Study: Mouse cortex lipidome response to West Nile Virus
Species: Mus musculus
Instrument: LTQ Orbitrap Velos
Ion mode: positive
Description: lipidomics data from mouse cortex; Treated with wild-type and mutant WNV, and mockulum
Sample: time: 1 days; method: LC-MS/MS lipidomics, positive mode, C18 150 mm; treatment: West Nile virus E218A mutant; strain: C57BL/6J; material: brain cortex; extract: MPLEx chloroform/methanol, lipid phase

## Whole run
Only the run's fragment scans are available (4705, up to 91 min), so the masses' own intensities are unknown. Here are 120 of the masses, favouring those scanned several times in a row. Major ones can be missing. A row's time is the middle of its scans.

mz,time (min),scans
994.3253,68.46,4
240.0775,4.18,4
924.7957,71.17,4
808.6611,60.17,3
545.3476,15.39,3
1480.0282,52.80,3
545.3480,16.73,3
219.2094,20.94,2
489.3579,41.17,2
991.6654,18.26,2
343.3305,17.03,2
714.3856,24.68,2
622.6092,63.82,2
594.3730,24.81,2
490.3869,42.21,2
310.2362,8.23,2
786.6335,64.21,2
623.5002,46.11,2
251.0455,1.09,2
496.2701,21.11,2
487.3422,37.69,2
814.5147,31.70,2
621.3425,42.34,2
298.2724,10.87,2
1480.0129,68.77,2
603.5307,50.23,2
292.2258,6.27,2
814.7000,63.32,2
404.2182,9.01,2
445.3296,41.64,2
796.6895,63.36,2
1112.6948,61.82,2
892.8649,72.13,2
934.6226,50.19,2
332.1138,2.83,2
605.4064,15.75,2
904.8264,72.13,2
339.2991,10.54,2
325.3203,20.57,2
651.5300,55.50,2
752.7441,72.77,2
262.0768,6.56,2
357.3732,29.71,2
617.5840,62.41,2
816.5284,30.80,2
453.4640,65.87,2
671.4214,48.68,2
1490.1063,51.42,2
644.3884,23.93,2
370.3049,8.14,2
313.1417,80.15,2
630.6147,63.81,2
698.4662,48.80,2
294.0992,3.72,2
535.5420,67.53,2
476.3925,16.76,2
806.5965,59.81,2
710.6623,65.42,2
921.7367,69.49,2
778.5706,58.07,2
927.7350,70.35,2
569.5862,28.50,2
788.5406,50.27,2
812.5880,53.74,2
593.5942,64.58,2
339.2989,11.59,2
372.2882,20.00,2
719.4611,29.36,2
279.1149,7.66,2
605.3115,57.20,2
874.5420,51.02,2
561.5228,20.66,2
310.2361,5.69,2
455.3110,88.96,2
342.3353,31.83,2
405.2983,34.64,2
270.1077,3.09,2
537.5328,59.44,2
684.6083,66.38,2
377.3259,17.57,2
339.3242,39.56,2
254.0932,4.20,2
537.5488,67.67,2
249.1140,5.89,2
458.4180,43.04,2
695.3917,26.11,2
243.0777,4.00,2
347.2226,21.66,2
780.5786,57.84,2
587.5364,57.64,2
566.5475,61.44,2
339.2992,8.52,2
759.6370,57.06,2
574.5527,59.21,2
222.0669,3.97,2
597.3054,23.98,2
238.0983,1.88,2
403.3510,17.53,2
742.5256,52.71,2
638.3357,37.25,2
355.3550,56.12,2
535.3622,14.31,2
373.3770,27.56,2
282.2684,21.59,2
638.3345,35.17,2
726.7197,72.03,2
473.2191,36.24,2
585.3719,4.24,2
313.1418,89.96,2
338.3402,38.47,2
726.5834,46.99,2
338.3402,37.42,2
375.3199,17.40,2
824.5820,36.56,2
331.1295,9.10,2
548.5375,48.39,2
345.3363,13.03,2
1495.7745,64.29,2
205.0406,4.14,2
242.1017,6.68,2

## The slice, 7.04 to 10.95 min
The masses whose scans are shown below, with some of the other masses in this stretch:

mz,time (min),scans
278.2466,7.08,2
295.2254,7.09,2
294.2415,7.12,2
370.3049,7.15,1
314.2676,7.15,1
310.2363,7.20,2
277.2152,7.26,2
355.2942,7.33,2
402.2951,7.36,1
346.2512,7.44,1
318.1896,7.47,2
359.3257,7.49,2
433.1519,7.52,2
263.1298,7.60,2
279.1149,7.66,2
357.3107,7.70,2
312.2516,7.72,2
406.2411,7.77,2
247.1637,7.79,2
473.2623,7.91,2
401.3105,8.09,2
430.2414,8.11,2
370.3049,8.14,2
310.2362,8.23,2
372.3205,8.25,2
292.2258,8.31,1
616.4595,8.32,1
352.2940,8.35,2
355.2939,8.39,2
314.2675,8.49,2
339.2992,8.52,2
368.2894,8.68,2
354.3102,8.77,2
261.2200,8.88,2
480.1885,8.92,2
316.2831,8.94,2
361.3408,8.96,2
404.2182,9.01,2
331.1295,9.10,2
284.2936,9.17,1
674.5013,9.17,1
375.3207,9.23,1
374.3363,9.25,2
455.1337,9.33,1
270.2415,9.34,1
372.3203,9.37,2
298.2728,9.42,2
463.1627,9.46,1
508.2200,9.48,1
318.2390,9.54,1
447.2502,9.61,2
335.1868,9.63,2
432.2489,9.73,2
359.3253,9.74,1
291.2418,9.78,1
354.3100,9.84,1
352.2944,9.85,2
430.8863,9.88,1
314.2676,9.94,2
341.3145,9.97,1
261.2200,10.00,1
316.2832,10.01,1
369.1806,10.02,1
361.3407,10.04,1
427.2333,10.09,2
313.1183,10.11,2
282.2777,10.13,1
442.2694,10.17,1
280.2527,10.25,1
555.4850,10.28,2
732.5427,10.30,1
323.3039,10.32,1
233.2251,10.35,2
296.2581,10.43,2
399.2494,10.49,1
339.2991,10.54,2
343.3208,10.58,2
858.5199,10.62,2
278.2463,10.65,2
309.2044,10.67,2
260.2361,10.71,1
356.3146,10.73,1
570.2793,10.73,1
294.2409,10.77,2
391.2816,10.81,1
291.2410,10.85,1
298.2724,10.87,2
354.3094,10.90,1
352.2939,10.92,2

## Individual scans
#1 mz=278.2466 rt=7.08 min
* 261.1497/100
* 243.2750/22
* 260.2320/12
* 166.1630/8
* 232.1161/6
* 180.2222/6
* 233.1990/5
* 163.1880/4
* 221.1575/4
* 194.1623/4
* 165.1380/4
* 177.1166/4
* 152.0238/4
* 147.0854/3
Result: Ion formula probably C18H32NO+. Much of the strong signal is not assigned to this ion.

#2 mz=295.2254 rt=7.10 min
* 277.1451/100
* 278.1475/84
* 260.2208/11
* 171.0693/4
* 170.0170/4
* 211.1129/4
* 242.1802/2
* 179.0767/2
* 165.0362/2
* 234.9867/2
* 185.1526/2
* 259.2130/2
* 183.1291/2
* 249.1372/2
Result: Composition C18H31O3+; not identified further. This scan alone may not settle the call. Much of the strong signal is not assigned to this ion.

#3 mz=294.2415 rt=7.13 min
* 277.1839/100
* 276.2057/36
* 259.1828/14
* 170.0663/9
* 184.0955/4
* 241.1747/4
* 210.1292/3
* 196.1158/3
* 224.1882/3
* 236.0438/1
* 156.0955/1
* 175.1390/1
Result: Composition C18H32NO2+; not identified further. This scan alone may not settle the call. Much of the strong signal is not assigned to this ion.

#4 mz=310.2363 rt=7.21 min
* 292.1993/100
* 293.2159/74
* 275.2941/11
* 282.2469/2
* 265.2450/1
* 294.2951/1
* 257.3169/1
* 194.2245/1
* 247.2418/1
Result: Composition C18H32NO3+; not identified further. This scan alone may not settle the call. Much of the strong signal is not assigned to this ion.

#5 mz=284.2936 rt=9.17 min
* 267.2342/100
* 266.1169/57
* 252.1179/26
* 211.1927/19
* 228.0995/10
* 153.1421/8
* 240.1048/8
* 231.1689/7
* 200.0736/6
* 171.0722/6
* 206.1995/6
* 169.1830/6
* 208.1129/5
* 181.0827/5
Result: Ion formula probably C18H38NO+.

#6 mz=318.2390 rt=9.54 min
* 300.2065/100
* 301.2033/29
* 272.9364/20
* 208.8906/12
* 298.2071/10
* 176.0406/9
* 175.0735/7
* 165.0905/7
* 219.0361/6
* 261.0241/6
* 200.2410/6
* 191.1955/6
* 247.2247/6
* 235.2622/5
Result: Composition C18H33NNaO2+; not identified further. Another ion of the same compound would help confirm this.
Peaks: 165.0905: C10H13O2+

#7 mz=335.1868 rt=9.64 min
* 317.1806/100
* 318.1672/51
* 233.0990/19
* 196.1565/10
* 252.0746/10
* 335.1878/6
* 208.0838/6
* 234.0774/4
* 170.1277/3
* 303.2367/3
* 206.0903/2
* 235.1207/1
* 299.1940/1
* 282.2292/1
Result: Composition C19H28ClN2O+; not identified further. This scan alone may not settle the call.

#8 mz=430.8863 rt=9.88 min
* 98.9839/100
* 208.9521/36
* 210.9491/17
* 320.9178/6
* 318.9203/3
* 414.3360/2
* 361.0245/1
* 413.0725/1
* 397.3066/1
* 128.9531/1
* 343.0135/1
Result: Likely inorganic or metal-containing ion.

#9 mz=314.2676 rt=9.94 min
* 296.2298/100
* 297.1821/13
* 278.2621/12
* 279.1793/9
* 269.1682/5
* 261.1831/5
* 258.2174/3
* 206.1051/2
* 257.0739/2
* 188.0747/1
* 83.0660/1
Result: Ion formula probably C18H36NO3+. Much of the strong signal is not assigned to this ion.

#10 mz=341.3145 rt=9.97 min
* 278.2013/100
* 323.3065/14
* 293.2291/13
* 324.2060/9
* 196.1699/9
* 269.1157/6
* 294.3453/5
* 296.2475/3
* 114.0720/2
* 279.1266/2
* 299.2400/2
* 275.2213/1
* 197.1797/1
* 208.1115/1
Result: Ion formula probably C20H41N2O2+. Much of the strong signal is not assigned to this ion.

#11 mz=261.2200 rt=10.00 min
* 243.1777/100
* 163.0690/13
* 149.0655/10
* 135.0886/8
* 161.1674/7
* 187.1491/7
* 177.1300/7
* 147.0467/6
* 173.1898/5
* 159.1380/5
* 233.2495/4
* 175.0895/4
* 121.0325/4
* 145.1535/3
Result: Composition C18H29O+; not identified further. This scan alone may not settle the call. Much of the strong signal is not assigned to this ion.

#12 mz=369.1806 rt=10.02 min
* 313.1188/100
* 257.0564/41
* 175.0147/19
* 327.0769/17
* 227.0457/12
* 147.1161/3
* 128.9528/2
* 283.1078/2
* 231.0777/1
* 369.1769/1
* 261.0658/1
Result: Neutral losses: C4H8 to 313.1188. Candidate ion formulas, none certain: C19H30O5P+ 0.72; C24H26NaO2+ 0.14. If right, neutral C19H29O5P, [M+H]+. Assuming C19H30O5P+: peaks explained: 313.1188 C15H22O5P+, 257.0564 C11H14O5P+, 227.0457 C10H12O4P+, 175.0147 C6H8O4P+. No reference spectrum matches.

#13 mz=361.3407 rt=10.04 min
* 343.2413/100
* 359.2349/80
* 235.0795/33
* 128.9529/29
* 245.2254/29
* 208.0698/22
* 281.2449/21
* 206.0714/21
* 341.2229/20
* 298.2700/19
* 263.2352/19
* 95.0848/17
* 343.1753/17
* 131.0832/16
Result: Fragments with one fitting formula: 95.0848 C7H11+. Formula: undetermined. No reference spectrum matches.

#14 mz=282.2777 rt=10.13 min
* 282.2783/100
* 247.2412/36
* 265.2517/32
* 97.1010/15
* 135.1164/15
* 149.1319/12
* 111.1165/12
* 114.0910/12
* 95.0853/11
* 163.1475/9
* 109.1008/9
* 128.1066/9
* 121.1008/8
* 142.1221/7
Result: Tentatively the lipid FA 18:1 amide (C18H35NO, [M+H]+).
Peaks: 282.2783: C18H36NO+ (precursor) | 265.2517: C18H33O+ | 247.2412: C18H31+ | 149.1319: C11H17+ | 142.1221: C8H16NO+ | 135.1164: C10H15+ | 128.1066: C7H14NO+ | 121.1008: C9H13+ | 114.0910: C6H12NO+ | 111.1165: C8H15+ | 109.1008: C8H13+ | 97.1010: C7H13+ | 95.0853: C7H11+

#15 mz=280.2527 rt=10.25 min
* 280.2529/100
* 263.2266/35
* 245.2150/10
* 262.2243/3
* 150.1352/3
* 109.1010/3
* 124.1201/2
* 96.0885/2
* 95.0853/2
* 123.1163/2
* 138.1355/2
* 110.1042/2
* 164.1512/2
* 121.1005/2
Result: Neutral losses: NH3 to 263.2266. Formula: undetermined. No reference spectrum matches.

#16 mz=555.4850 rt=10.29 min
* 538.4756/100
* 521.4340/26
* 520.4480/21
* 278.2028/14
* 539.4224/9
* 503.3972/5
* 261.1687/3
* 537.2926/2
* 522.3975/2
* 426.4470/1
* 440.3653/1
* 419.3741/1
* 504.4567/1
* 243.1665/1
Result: Ion formula probably C36H63N2O2+. This scan alone may not settle the call. Much of the strong signal is not assigned to this ion.

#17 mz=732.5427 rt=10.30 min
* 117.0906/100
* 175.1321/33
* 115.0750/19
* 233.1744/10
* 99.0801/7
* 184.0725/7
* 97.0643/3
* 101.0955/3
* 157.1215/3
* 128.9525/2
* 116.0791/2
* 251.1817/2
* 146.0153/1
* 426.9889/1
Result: Likely PPG (12), CC(O)COC(C)COC(C)COC(C)COC(C)COC(C)COC(C)COC(C)COC(C)COC(C)COC(C)COC(C)CO (C36H74O13, [M+NH4]+). Likely class: Organooxygen compounds.
Peaks: 233.1744: C12H25O4+ | 175.1321: C9H19O3+ | 117.0906: C6H13O2+ | 115.0750: C6H11O2+ | 99.0801: C6H11O+
Chance of each structure for C36H74O13 [M+NH4]+: 0.89 PPG (12), CC(O)COC(C)COC(C)COC(C)COC(C)COC(C)COC(C)COC(C)COC(C)COC(C)COC(C)COC(C)CO | 0.11 not listed

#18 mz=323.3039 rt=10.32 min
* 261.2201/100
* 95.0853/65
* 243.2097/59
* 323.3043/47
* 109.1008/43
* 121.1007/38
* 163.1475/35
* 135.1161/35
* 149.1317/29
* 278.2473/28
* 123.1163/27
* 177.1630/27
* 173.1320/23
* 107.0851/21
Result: Ion formula probably C20H39N2O+. Another ion of the same compound would help confirm this.
Peaks: 323.3043: C20H39N2O+ (precursor) | 278.2473: C18H32NO+ | 177.1630: C13H21+ | 173.1320: C13H17+ | 163.1475: C12H19+ | 149.1317: C11H17+ | 135.1161: C10H15+ | 123.1163: C9H15+ | 121.1007: C9H13+ | 109.1008: C8H13+ | 107.0851: C8H11+ | 95.0853: C7H11+

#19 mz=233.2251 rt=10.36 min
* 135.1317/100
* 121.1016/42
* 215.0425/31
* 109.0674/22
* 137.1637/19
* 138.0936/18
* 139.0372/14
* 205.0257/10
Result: Composition C17H29+; not identified further. This scan alone may not settle the call. Much of the strong signal is not assigned to this ion.

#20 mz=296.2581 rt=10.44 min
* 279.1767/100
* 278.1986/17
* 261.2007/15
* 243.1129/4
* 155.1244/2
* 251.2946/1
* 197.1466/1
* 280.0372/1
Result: Composition C18H34NO2+; not identified further. This scan alone may not settle the call. Much of the strong signal is not assigned to this ion.

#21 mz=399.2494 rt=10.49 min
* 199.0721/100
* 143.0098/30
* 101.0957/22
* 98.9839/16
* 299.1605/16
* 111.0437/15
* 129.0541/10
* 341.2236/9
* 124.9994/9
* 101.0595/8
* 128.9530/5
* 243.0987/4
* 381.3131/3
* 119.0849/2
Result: [M+H]+ of C18H39O7P; probably Tri(butoxyethyl)phosphate, CCCCOCCOP(=O)(OCCOCCCC)OCCOCCCC or a near isomer. Likely class: Organic phosphoric acids and derivatives.
Peaks: 299.1605: C12H28O6P+ | 243.0987: C8H20O6P+ | 199.0721: C6H16O5P+ | 143.0098: C2H8O5P+ | 129.0541: C6H9O3+ | 124.9994: C2H6O4P+ | 111.0437: C6H7O2+ | 101.0957: C6H13O+ | 101.0595: C5H9O2+ | 98.9839: H4O4P+
Chance of each structure for C18H39O7P [M+H]+: 0.45 Tri(butoxyethyl)phosphate, CCCCOCCOP(=O)(OCCOCCCC)OCCOCCCC | 0.55 not listed

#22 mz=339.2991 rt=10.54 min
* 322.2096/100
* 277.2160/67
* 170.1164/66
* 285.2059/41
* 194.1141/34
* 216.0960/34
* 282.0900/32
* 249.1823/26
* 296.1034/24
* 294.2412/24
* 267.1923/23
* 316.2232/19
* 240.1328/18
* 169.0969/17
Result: Ion formula probably C20H39N2O2+. This scan alone may not settle the call.

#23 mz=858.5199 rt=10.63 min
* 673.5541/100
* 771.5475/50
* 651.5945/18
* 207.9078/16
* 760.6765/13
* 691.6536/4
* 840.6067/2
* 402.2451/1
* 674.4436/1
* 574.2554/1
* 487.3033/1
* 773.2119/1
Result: Ion C46H78NNaO10P+, likely [M+Na]+ of C46H78NO10P; structure open. Likely class: Glycerophospholipids. This scan alone may not settle the call.
Peaks: 651.5945: C44H77NO2+•

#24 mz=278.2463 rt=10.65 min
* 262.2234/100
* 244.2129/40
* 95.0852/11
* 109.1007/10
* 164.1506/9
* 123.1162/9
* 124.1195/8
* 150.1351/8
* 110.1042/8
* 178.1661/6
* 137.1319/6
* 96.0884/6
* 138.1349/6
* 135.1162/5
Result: Composition C18H32NO+; not identified further. This scan alone may not settle the call. Much of the strong signal is not assigned to this ion.

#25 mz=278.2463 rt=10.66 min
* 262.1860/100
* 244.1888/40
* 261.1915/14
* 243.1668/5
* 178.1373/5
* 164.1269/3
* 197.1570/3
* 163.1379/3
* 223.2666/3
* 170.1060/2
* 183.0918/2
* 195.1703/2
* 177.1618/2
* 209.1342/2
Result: Composition C18H32NO+; not identified further. This scan alone may not settle the call. Much of the strong signal is not assigned to this ion.

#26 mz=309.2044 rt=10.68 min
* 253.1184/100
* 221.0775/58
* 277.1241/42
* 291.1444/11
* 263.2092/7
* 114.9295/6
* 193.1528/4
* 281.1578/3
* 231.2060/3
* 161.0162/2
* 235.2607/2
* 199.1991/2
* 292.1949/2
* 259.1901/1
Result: Composition C18H29O4+; not identified further. This scan alone may not settle the call. Much of the strong signal is not assigned to this ion.

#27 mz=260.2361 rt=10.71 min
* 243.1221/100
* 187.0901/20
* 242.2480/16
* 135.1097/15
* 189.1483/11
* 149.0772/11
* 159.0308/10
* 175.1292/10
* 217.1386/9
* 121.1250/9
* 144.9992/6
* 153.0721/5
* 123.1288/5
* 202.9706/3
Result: Ion formula probably C18H30N+. This scan alone may not settle the call. Much of the strong signal is not assigned to this ion.

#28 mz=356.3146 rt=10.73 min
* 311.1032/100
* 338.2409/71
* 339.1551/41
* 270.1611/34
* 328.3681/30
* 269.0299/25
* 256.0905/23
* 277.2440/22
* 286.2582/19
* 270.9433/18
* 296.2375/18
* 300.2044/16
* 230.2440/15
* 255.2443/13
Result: Ion formula probably C21H42NO3+. This scan alone may not settle the call. Much of the strong signal is not assigned to this ion.

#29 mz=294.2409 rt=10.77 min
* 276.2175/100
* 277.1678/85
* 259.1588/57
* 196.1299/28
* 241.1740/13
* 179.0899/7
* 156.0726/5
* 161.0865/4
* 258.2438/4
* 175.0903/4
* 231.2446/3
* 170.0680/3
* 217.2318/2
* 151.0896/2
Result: Composition C18H32NO2+; not identified further. This scan alone may not settle the call. Much of the strong signal is not assigned to this ion.

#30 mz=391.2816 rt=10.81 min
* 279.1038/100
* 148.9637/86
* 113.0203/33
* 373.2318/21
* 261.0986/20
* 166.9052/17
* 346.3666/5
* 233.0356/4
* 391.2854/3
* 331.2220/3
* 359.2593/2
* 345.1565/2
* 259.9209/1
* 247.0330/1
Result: Ion formula probably C24H39O4+. This scan alone may not settle the call. Much of the strong signal is not assigned to this ion.

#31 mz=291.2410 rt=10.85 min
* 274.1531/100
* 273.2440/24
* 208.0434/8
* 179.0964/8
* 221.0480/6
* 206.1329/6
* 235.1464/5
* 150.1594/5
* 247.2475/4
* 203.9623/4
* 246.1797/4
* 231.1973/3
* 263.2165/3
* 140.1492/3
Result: Composition C18H31N2O+; not identified further. This scan alone may not settle the call. Much of the strong signal is not assigned to this ion.

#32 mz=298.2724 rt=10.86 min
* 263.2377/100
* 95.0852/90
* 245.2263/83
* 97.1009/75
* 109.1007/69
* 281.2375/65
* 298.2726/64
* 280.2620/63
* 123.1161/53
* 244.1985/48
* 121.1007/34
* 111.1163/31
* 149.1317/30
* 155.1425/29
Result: Composition C18H36NO2+; not identified further. Likely class: Fatty Acyls.
Peaks: 298.2726: C18H36NO2+ (precursor) | 280.2620: C18H34NO+ | 245.2263: C18H29+ | 155.1425: C10H19O+ | 149.1317: C11H17+ | 123.1161: C9H15+ | 121.1007: C9H13+ | 111.1163: C8H15+ | 109.1007: C8H13+ | 97.1009: C7H13+ | 95.0852: C7H11+
Chance of each structure for C18H35NO2 [M+H]+: 0.13 CCCCCCCCCC(=O)CCCCCCCC(N)=O (in silico) | 0.03 10-oxooctadecanamide, CCCCCCCCC(=O)CCCCCCCCC(N)=O | 0.84 not listed

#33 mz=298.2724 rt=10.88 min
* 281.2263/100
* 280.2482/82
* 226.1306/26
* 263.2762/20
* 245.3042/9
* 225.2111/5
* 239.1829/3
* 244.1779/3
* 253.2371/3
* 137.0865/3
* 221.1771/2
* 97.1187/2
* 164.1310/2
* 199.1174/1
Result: Composition C18H36NO2+; not identified further. Much of the strong signal is not assigned to this ion.

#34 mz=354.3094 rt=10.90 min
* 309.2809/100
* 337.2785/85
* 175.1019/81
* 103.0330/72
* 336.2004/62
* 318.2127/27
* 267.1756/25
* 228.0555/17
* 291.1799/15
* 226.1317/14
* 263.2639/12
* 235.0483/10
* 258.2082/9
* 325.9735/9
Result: Ion formula probably C20H40N3O2+. This scan alone may not settle the call. Much of the strong signal is not assigned to this ion.

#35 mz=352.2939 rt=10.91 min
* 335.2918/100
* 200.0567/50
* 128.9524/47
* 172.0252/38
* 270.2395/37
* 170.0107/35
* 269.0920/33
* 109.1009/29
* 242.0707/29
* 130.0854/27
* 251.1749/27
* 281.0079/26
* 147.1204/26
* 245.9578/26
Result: Ion formula probably C20H38N3O2+. This scan alone may not settle the call.

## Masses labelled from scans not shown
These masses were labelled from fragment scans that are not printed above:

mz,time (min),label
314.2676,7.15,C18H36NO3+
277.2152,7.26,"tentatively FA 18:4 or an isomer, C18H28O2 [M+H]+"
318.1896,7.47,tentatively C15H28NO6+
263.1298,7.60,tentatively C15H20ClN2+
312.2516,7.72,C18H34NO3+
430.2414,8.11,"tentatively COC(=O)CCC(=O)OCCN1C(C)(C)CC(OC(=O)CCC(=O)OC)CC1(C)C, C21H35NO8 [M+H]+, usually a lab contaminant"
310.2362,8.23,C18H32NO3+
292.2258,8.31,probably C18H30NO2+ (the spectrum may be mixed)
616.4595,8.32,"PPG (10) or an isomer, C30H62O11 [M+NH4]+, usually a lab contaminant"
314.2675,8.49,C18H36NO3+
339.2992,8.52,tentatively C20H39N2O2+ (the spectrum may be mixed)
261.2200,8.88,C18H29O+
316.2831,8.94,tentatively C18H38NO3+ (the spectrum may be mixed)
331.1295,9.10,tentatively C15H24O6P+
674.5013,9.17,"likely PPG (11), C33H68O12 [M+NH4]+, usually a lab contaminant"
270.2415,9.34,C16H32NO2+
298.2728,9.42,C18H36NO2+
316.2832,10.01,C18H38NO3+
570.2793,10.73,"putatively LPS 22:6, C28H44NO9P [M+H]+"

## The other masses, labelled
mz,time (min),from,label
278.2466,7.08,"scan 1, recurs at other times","tentatively C18H32NO+ (the spectrum may be mixed) (perhaps background, or a peak's tail)"
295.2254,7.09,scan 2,probably C18H31O3+ (the spectrum may be mixed)
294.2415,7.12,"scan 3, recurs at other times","probably C18H32NO2+ (the spectrum may be mixed) (perhaps background, or a peak's tail)"
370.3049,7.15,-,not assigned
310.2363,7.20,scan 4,probably C18H32NO3+ (the spectrum may be mixed)
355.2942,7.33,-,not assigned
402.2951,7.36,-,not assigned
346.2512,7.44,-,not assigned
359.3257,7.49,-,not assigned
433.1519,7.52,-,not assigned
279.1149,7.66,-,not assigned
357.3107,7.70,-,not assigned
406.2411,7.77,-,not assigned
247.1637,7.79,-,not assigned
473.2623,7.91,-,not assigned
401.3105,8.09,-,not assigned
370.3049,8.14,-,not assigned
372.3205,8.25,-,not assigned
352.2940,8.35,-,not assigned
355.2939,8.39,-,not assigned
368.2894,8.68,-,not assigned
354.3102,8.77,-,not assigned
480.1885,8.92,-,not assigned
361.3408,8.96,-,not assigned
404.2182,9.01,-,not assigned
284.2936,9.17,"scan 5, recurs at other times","tentatively C18H38NO+ (perhaps background, or a peak's tail)"
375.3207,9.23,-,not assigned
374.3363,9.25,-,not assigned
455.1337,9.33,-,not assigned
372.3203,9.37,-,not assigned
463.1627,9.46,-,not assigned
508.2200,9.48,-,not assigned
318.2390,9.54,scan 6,probably C18H33NNaO2+
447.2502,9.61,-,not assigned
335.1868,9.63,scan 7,probably C19H28ClN2O+
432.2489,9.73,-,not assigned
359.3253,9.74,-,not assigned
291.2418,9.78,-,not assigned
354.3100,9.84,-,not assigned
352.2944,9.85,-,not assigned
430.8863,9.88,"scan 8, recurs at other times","probably an inorganic or metal-containing ion (perhaps background, or a peak's tail)"
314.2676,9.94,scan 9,tentatively C18H36NO3+ (the spectrum may be mixed)
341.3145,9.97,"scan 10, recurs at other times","tentatively C20H41N2O2+ (the spectrum may be mixed) (perhaps background, or a peak's tail)"
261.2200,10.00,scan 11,probably C18H29O+ (the spectrum may be mixed)
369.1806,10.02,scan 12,not assigned
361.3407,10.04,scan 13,not assigned
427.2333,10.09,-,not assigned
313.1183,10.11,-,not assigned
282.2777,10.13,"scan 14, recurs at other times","tentatively FA 18:1 amide, C18H35NO [M+H]+, usually a lab contaminant (perhaps background, or a peak's tail)"
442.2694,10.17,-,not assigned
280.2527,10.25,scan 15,not assigned
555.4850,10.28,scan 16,tentatively C36H63N2O2+ (the spectrum may be mixed)
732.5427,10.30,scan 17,"likely PPG (12), C36H74O13 [M+NH4]+, usually a lab contaminant"
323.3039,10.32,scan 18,tentatively C20H39N2O+
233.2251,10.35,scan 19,probably C17H29+ (the spectrum may be mixed)
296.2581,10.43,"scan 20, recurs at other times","probably C18H34NO2+ (the spectrum may be mixed) (perhaps background, or a peak's tail)"
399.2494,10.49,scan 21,"likely Tri(butoxyethyl)phosphate or an isomer, C18H39O7P [M+H]+, usually a lab contaminant"
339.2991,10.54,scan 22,tentatively C20H39N2O2+
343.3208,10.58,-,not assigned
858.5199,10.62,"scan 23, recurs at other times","probably C46H78NO10P [M+Na]+ (perhaps background, or a peak's tail)"
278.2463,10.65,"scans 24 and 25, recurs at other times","probably C18H32NO+ (the spectrum may be mixed) (perhaps background, or a peak's tail)"
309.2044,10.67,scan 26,probably C18H29O4+ (the spectrum may be mixed)
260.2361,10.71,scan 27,tentatively C18H30N+ (the spectrum may be mixed)
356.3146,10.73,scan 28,tentatively C21H42NO3+ (the spectrum may be mixed)
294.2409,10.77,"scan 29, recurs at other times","probably C18H32NO2+ (the spectrum may be mixed) (perhaps background, or a peak's tail)"
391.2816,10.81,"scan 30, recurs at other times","tentatively C24H39O4+ (the spectrum may be mixed) (perhaps background, or a peak's tail)"
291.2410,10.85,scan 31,probably C18H31N2O+ (the spectrum may be mixed)
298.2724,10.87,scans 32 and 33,C18H36NO2+
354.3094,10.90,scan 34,tentatively C20H40N3O2+ (the spectrum may be mixed)
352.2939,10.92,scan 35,tentatively C20H38N3O2+